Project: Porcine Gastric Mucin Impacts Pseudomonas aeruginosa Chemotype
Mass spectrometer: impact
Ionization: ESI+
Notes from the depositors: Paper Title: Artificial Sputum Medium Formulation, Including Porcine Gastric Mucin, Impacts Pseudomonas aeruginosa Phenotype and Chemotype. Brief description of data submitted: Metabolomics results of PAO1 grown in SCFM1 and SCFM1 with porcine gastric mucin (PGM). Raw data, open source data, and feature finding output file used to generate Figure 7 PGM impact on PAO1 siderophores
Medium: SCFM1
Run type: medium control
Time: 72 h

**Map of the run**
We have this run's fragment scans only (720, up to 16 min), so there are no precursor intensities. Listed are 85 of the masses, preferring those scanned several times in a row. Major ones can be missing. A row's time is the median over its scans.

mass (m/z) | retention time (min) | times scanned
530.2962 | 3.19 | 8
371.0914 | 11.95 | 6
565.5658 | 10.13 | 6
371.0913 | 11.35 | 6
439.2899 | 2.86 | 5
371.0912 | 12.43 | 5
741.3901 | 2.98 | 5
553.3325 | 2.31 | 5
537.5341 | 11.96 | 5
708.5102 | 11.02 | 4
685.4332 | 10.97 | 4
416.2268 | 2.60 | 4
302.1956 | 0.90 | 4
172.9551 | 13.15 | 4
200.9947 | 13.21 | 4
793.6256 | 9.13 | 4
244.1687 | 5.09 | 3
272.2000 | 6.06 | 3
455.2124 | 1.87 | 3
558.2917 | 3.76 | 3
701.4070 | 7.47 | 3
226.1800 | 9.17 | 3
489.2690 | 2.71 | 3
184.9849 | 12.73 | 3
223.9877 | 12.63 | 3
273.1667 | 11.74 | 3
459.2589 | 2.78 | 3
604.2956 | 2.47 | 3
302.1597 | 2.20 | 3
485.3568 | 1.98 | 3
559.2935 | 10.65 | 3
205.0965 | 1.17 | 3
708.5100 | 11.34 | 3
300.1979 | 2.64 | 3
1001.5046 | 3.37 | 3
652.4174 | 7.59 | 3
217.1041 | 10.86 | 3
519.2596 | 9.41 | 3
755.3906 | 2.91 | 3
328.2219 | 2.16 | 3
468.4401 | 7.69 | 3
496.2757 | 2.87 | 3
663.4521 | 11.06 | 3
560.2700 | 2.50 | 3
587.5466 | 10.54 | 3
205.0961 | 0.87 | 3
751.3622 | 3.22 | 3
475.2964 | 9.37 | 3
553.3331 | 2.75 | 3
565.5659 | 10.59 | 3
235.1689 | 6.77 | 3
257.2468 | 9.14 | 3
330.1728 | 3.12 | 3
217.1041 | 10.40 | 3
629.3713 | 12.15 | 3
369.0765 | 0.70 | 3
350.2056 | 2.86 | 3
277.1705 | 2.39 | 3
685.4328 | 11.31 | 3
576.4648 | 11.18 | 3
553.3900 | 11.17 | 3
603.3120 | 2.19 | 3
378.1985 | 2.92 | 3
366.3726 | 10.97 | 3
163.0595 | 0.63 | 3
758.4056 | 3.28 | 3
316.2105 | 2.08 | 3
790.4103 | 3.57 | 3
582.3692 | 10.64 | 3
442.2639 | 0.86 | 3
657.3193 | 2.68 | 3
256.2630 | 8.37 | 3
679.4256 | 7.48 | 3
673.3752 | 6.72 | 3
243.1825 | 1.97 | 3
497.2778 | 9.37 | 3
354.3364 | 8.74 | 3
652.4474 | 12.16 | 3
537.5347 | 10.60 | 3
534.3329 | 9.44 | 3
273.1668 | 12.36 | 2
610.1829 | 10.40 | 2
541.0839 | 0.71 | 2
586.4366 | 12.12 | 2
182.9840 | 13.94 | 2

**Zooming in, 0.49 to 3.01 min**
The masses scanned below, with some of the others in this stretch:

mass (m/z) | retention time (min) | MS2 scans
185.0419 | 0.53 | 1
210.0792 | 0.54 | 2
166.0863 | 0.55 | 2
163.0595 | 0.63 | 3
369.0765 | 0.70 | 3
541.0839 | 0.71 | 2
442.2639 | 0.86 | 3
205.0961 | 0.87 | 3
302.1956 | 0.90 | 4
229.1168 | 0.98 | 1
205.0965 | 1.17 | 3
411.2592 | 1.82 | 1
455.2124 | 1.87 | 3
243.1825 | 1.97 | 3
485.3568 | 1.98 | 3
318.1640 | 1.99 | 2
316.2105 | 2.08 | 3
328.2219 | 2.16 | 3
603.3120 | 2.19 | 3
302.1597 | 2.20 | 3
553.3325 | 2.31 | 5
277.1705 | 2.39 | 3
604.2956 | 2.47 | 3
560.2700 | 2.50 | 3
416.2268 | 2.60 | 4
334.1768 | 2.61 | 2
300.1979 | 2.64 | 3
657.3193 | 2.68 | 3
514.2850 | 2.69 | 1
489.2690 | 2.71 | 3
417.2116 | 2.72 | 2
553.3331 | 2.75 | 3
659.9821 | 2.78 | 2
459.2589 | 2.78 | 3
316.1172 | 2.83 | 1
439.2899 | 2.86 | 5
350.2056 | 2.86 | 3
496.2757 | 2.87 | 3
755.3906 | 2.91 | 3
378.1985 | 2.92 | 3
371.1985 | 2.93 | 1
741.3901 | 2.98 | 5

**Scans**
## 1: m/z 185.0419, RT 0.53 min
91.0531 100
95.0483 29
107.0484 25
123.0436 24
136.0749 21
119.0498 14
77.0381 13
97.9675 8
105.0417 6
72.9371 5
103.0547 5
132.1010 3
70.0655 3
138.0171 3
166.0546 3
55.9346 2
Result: Formula candidates: C12H9S+, score 0.20.

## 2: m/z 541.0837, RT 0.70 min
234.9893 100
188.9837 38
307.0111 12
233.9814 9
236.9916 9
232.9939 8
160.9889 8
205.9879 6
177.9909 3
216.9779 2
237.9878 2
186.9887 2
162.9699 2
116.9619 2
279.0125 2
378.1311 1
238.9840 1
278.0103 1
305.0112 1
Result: Formula candidates: C17H28NaO14P2+, score 0.24.

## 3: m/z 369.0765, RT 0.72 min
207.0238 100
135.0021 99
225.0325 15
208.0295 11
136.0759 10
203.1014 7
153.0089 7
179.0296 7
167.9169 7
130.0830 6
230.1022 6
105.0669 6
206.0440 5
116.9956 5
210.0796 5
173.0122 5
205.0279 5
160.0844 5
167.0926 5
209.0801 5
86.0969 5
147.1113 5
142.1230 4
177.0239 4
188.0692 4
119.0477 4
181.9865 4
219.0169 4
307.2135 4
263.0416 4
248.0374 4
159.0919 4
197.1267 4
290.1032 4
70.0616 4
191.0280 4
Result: Mass differences fit C6H10O5 to 207.0238. Low-mass fragments fit 136.0759 C8H10NO+.

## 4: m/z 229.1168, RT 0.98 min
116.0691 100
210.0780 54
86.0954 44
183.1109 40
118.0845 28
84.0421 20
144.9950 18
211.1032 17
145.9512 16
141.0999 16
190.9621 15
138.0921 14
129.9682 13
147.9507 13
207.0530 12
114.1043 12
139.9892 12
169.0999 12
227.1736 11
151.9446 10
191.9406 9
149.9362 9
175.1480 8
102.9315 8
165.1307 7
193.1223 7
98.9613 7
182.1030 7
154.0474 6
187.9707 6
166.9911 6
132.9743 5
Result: Ion formula probably C10H17N2O4+.

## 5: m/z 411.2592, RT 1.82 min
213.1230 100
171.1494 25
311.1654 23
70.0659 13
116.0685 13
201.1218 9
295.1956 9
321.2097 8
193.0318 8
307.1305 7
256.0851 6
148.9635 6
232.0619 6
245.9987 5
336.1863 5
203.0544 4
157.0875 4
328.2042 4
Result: Likely CC(C)C(N)C(=O)NC(C(=O)N1CCCC1C(=O)N1CCCC1C(=O)O)C(C)C or a close isomer (C20H34N4O5, [M+H]+).
Peak formulas, by exact mass:
  m/z 201.1218 C9H17N2O3+
  m/z 203.0544 C9H7N4O2+
  m/z 213.1230 C10H17N2O3+ (C10H18N2O2 lost)
  m/z 295.1956 C11H27N4O5+ (C9H8 lost)
  m/z 321.2097 C13H29N4O5+ (C7H6 lost)

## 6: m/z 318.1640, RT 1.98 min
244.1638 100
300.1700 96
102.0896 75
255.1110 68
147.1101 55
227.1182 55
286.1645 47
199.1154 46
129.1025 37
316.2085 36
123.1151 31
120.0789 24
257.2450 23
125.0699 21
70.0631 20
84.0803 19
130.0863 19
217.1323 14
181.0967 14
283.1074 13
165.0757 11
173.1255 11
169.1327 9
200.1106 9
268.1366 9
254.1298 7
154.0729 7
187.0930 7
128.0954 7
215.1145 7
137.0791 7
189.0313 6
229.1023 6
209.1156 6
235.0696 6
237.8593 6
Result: Mass differences fit C2H2O3 to 244.1638. Low-mass fragments fit 130.0863 C6H12NO2+, 129.1025 C6H13N2O+, 84.0803 C5H10N+. Possible markers: 84.0803 (lysine or pipecolate immonium).

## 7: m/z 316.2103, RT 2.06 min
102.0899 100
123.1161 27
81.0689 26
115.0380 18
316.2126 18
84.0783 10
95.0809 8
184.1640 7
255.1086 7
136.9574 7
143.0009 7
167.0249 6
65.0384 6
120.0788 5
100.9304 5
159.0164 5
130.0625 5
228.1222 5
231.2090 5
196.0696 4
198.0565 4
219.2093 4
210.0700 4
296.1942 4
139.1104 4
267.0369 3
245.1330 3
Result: Likely formula C16H29NO5 ([M+H]+, ion C16H30NO5+).
Peak formulas, by exact mass:
  m/z 65.0384 C5H5+
  m/z 81.0689 C6H9+
  m/z 102.0899 C5H12NO+
  m/z 115.0380 C5H7O3+
  m/z 123.1161 C9H15+ (C7H15NO5 lost)
  m/z 228.1222 C11H18NO4+ (C5H12O lost)
  m/z 316.2126 precursor

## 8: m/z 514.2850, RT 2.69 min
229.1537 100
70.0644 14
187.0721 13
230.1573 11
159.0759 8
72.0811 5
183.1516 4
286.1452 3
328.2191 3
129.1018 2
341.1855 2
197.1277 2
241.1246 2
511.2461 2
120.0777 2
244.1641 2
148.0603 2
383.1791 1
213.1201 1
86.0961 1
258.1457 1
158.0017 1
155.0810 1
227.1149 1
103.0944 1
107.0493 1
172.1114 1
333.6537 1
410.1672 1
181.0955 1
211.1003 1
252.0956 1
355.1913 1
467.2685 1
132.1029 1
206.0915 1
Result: Likely formula C23H39N5O8 ([M+H]+, ion C23H40N5O8+).
Peak formulas, by exact mass:
  m/z 70.0644 C4H8N+
  m/z 72.0811 C4H10N+
  m/z 159.0759 C6H11N2O3+
  m/z 187.0721 C10H9N3O+•
  m/z 229.1537 C11H21N2O3+

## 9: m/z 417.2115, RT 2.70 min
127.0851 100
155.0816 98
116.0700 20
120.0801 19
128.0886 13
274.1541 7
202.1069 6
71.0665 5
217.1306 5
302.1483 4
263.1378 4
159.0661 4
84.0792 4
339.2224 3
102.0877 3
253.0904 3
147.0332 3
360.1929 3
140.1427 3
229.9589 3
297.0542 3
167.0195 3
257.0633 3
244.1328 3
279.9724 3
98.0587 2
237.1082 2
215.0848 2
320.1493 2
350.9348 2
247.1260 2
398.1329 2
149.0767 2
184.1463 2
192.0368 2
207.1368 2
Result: Likely formula C21H28N4O5 ([M+H]+, ion C21H29N4O5+).
Structure candidates for C21H28N4O5 [M+H]+, most likely first:
  NCC(=O)N1CCCC1C(=O)NC(Cc1ccccc1)C(=O)N1CCCC1C(=O)O (in silico) 0.18
  something else 0.82
Peak formulas, by exact mass:
  m/z 116.0700 C5H10NO2+
  m/z 120.0801 C8H10N+
  m/z 127.0851 C6H11N2O+
  m/z 155.0816 C7H11N2O2+
  m/z 159.0661 C8H7N4+
  m/z 202.1069 C9H16NO4+
  m/z 263.1378 C14H19N2O3+ (C7H10N2O2 lost)
  m/z 274.1541 C15H20N3O2+ (C6H9NO3 lost)
  m/z 302.1483 C16H20N3O3+ (C5H9NO2 lost)

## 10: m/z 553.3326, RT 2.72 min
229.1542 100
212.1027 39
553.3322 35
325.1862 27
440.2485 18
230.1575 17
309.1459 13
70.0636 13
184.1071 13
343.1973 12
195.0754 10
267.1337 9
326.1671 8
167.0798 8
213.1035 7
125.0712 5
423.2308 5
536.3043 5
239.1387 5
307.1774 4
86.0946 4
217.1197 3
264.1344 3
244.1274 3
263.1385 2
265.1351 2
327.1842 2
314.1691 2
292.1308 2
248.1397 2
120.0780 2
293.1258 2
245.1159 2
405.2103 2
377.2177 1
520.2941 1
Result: Likely formula C26H44N6O7 ([M+H]+, ion C26H45N6O7+).
Peak formulas, by exact mass:
  m/z 125.0712 C6H9N2O+
  m/z 167.0798 C8H11N2O2+
  m/z 184.1071 C8H14N3O2+
  m/z 195.0754 C9H11N2O3+
  m/z 212.1027 C9H14N3O3+
  m/z 229.1542 C11H21N2O3+
  m/z 239.1387 C12H19N2O3+
  m/z 325.1862 C15H25N4O4+
  m/z 423.2308 C19H31N6O5+ (C7H14O2 lost)
  m/z 440.2485 C20H34N5O6+ (C6H11NO lost)
  m/z 536.3043 C26H42N5O7+ (NH3 lost)
  m/z 553.3322 precursor

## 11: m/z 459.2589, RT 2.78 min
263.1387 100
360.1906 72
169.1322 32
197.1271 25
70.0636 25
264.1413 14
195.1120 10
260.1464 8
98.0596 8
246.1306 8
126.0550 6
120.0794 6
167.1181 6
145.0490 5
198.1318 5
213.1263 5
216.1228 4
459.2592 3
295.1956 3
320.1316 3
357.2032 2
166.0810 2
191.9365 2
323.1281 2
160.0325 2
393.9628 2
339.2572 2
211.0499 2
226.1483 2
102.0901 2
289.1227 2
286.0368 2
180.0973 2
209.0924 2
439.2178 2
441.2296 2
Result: Likely formula C24H34N4O5 ([M+H]+, ion C24H35N4O5+).
Structure candidates for C24H34N4O5 [M+H]+, most likely first:
  CC(C)C(N)C(=O)N1CCCC1C(=O)N1CCCC1C(=O)NC(Cc1ccccc1)C(=O)O (in silico) 0.23
  something else 0.77
Peak formulas, by exact mass:
  m/z 98.0596 C5H8NO+
  m/z 120.0794 C8H10N+
  m/z 126.0550 C6H8NO2+
  m/z 167.1181 C9H15N2O+
  m/z 169.1322 C9H17N2O+
  m/z 195.1120 C10H15N2O2+
  m/z 197.1271 C10H17N2O2+
  m/z 213.1263 C15H17O+
  m/z 216.1228 C10H18NO4+
  m/z 263.1387 C14H19N2O3+ (C10H16N2O2 lost)
  m/z 360.1906 C19H26N3O4+ (C5H9NO lost)
  m/z 459.2592 precursor

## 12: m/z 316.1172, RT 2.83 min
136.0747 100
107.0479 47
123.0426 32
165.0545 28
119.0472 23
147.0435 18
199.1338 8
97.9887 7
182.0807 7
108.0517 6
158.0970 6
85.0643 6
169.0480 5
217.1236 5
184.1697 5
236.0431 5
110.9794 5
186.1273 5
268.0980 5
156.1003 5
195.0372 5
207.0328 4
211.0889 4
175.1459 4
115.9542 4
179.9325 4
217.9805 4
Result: Likely formula C17H17NO5 ([M+H]+, ion C17H18NO5+).
Structure candidates for C17H17NO5 [M+H]+, most likely first:
  O=C(Cc1ccc(O)cc1)NC(Cc1ccc(O)cc1)C(=O)O (in silico) 0.19
  COc1cc(C=O)ccc1OC(=O)C(N)Cc1ccc(O)cc1 0.03
  something else 0.78
Peak formulas, by exact mass:
  m/z 85.0643 C5H9O+
  m/z 107.0479 C7H7O+
  m/z 123.0426 C7H7O2+ (C10H11NO3 lost)
  m/z 136.0747 C8H10NO+ (C9H8O4 lost)
  m/z 147.0435 C9H7O2+ (C8H11NO3 lost)
  m/z 165.0545 C9H9O3+ (C8H9NO2 lost)
  m/z 169.0480 C8H9O4+ (C9H9NO lost)
  m/z 182.0807 C9H12NO3+ (C8H6O2 lost)
  m/z 186.1273 C13H16N+ (C4H2O5 lost)

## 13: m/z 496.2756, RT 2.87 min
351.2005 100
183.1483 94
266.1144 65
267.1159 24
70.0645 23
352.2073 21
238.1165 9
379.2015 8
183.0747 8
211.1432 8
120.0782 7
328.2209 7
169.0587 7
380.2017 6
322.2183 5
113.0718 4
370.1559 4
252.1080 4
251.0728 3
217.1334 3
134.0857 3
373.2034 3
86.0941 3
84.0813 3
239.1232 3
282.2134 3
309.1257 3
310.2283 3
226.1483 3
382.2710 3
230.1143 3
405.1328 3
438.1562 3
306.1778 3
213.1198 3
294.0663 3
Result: Likely formula C23H37N5O7 ([M+H]+, ion C23H38N5O7+).
Structure candidates for C23H37N5O7 [M+H]+, most likely first:
  CCC(C)C(NC(=O)C1CCCN1C(=O)CNC(=O)C1CCC(=O)N1)C(=O)NC(C(=O)O)C(C)C (in silico) 0.15
  CC(C)CC(NC(=O)C1CCCN1C(=O)CNC(=O)C1CCC(=O)N1)C(=O)NC(C(=O)O)C(C)C (in silico) 0.04
  something else 0.81
Peak formulas, by exact mass:
  m/z 70.0645 C4H8N+
  m/z 183.0747 C8H11N2O3+
  m/z 183.1483 C10H19N2O+
  m/z 211.1432 C11H19N2O2+
  m/z 238.1165 C11H16N3O3+
  m/z 328.2209 C16H30N3O4+ (C7H8N2O3 lost)
  m/z 351.2005 C17H27N4O4+ (C6H11NO3 lost)
  m/z 352.2073 C14H30N3O7+ (C9H8N2 lost)

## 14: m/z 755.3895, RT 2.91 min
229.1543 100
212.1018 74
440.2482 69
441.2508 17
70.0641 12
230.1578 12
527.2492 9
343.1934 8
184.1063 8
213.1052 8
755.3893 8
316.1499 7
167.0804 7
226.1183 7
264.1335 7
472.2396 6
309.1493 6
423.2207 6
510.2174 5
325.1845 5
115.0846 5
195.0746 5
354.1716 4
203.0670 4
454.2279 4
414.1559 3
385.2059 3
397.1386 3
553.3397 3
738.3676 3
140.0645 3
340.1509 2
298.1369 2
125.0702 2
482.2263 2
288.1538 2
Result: Likely formula C33H54N8O12 ([M+H]+, ion C33H55N8O12+).
Peak formulas, by exact mass:
  m/z 70.0641 C4H8N+
  m/z 167.0804 C8H11N2O2+
  m/z 184.1063 C8H14N3O2+
  m/z 195.0746 C9H11N2O3+
  m/z 203.0670 C8H7N6O+
  m/z 212.1018 C9H14N3O3+
  m/z 226.1183 C10H16N3O3+
  m/z 229.1543 C11H21N2O3+
  m/z 264.1335 C13H18N3O3+
  m/z 309.1493 C9H21N6O6+
  m/z 510.2174 C22H32N5O9+
  m/z 755.3893 precursor

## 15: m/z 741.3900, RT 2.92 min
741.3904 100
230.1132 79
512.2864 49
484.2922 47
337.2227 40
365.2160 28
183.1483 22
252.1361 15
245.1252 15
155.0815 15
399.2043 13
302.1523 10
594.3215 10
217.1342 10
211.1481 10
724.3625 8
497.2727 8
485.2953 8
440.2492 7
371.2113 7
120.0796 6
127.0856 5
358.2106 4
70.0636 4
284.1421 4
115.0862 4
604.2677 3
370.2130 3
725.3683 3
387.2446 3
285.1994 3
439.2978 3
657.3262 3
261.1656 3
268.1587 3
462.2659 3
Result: Likely formula C36H52N8O9 ([M+H]+, ion C36H53N8O9+).
Structure candidates for C36H52N8O9 [M+H]+, most likely first:
  CCC(C)C(NC(=O)C1CCCN1C(=O)CNC(=O)C1CCCN1C(=O)C(N)Cc1ccccc1)C(=O)N1CCCC1C(=O)NC(CC(N)=O)C(=O)O 0.48
  something else 0.52
Peak formulas, by exact mass:
  m/z 70.0636 C4H8N+
  m/z 115.0862 C5H11N2O+
  m/z 120.0796 C8H10N+
  m/z 127.0856 C6H11N2O+
  m/z 155.0815 C7H11N2O2+
  m/z 183.1483 C10H19N2O+
  m/z 211.1481 C16H19+
  m/z 245.1252 C10H13N8+
  m/z 252.1361 C17H18NO+
  m/z 337.2227 C17H29N4O3+
  m/z 358.2106 C20H28N3O3+
  m/z 604.2677 C27H38N7O9+ (C9H15N lost)
  m/z 724.3625 C36H50N7O9+ (NH3 lost)
  m/z 741.3904 precursor

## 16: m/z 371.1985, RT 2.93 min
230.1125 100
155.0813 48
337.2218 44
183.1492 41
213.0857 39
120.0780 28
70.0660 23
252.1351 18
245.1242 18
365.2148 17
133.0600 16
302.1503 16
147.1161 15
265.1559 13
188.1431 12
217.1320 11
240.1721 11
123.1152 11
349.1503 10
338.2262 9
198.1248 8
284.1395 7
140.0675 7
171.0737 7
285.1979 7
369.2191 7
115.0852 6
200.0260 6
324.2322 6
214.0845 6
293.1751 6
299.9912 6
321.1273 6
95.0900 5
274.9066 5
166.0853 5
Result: Low-mass fragments fit 147.1161 C11H15+, 115.0852 C5H11N2O+.

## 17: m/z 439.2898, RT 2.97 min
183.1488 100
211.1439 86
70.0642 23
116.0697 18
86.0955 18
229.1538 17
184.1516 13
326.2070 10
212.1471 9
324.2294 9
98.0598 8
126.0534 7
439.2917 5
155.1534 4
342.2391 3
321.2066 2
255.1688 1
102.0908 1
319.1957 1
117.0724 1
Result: Likely formula C22H38N4O5 ([M+H]+, ion C22H39N4O5+). Likely class: Polypeptides.
Structure candidates for C22H38N4O5 [M+H]+, most likely first:
  CC(C)CC(N)C(=O)N1CCCC1C(=O)NC(CC(C)C)C(=O)N1CCCC1C(=O)O (in silico) 0.07
  CCC(C)C(N)C(=O)N1CCCC1C(=O)NC(CC(C)C)C(=O)N1CCCC1C(=O)O (in silico) 0.04
  CCC(C)C(NC(=O)C1CCCN1C(=O)C(N)CC(C)C)C(=O)N1CCCC1C(=O)O (in silico) 0.03
  something else 0.86
Peak formulas, by exact mass:
  m/z 70.0642 C4H8N+
  m/z 86.0955 C5H12N+
  m/z 98.0598 C5H8NO+
  m/z 116.0697 C5H10NO2+
  m/z 126.0534 C6H8NO2+
  m/z 183.1488 C10H19N2O+
  m/z 211.1439 C11H19N2O2+
  m/z 229.1538 C11H21N2O3+
  m/z 439.2917 precursor

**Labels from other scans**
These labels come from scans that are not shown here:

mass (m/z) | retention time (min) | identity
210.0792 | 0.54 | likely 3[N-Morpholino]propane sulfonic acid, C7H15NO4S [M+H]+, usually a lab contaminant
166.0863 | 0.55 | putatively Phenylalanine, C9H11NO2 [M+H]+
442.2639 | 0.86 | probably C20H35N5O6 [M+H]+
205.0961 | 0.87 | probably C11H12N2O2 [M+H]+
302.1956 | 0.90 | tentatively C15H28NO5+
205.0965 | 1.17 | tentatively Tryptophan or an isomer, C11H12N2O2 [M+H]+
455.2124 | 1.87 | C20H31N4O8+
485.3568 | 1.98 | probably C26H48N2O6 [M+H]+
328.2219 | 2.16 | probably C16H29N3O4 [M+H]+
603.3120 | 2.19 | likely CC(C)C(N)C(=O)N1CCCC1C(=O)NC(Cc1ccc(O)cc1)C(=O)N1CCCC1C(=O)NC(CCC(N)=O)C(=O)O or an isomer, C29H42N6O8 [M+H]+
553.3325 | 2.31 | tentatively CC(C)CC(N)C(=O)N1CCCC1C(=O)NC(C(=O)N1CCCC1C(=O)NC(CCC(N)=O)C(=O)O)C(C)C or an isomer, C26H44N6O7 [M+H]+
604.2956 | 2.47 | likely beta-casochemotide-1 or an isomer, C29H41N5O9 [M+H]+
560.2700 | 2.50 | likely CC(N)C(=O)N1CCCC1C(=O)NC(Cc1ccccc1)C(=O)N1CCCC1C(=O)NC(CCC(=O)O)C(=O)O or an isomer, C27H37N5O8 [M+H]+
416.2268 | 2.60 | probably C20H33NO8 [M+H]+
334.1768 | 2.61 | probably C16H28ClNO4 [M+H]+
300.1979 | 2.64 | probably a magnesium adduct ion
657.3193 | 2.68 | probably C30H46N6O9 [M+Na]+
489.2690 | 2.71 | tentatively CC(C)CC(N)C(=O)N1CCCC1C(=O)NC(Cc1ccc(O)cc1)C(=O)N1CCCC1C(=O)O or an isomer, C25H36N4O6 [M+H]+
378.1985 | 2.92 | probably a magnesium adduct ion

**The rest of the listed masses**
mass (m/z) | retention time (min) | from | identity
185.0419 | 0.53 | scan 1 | unknown
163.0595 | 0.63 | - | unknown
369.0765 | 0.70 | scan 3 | unknown
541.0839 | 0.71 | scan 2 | unknown
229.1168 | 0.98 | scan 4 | tentatively C10H17N2O4+
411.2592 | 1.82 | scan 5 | likely CC(C)C(N)C(=O)NC(C(=O)N1CCCC1C(=O)N1CCCC1C(=O)O)C(C)C or an isomer, C20H34N4O5 [M+H]+
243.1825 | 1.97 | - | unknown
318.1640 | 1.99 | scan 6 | unknown
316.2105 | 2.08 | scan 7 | probably C16H29NO5 [M+H]+
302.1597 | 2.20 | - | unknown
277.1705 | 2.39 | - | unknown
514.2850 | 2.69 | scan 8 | probably C23H39N5O8 [M+H]+
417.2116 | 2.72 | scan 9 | probably C21H28N4O5 [M+H]+
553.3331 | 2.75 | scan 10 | probably C26H44N6O7 [M+H]+
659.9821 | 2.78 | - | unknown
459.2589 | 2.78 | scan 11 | probably C24H34N4O5 [M+H]+
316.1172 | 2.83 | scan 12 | probably C17H17NO5 [M+H]+
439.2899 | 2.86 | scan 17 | probably C22H38N4O5 [M+H]+
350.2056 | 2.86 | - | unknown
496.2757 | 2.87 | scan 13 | probably C23H37N5O7 [M+H]+
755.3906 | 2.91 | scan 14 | probably C33H54N8O12 [M+H]+
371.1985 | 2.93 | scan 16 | unknown
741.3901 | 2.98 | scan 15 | probably C36H52N8O9 [M+H]+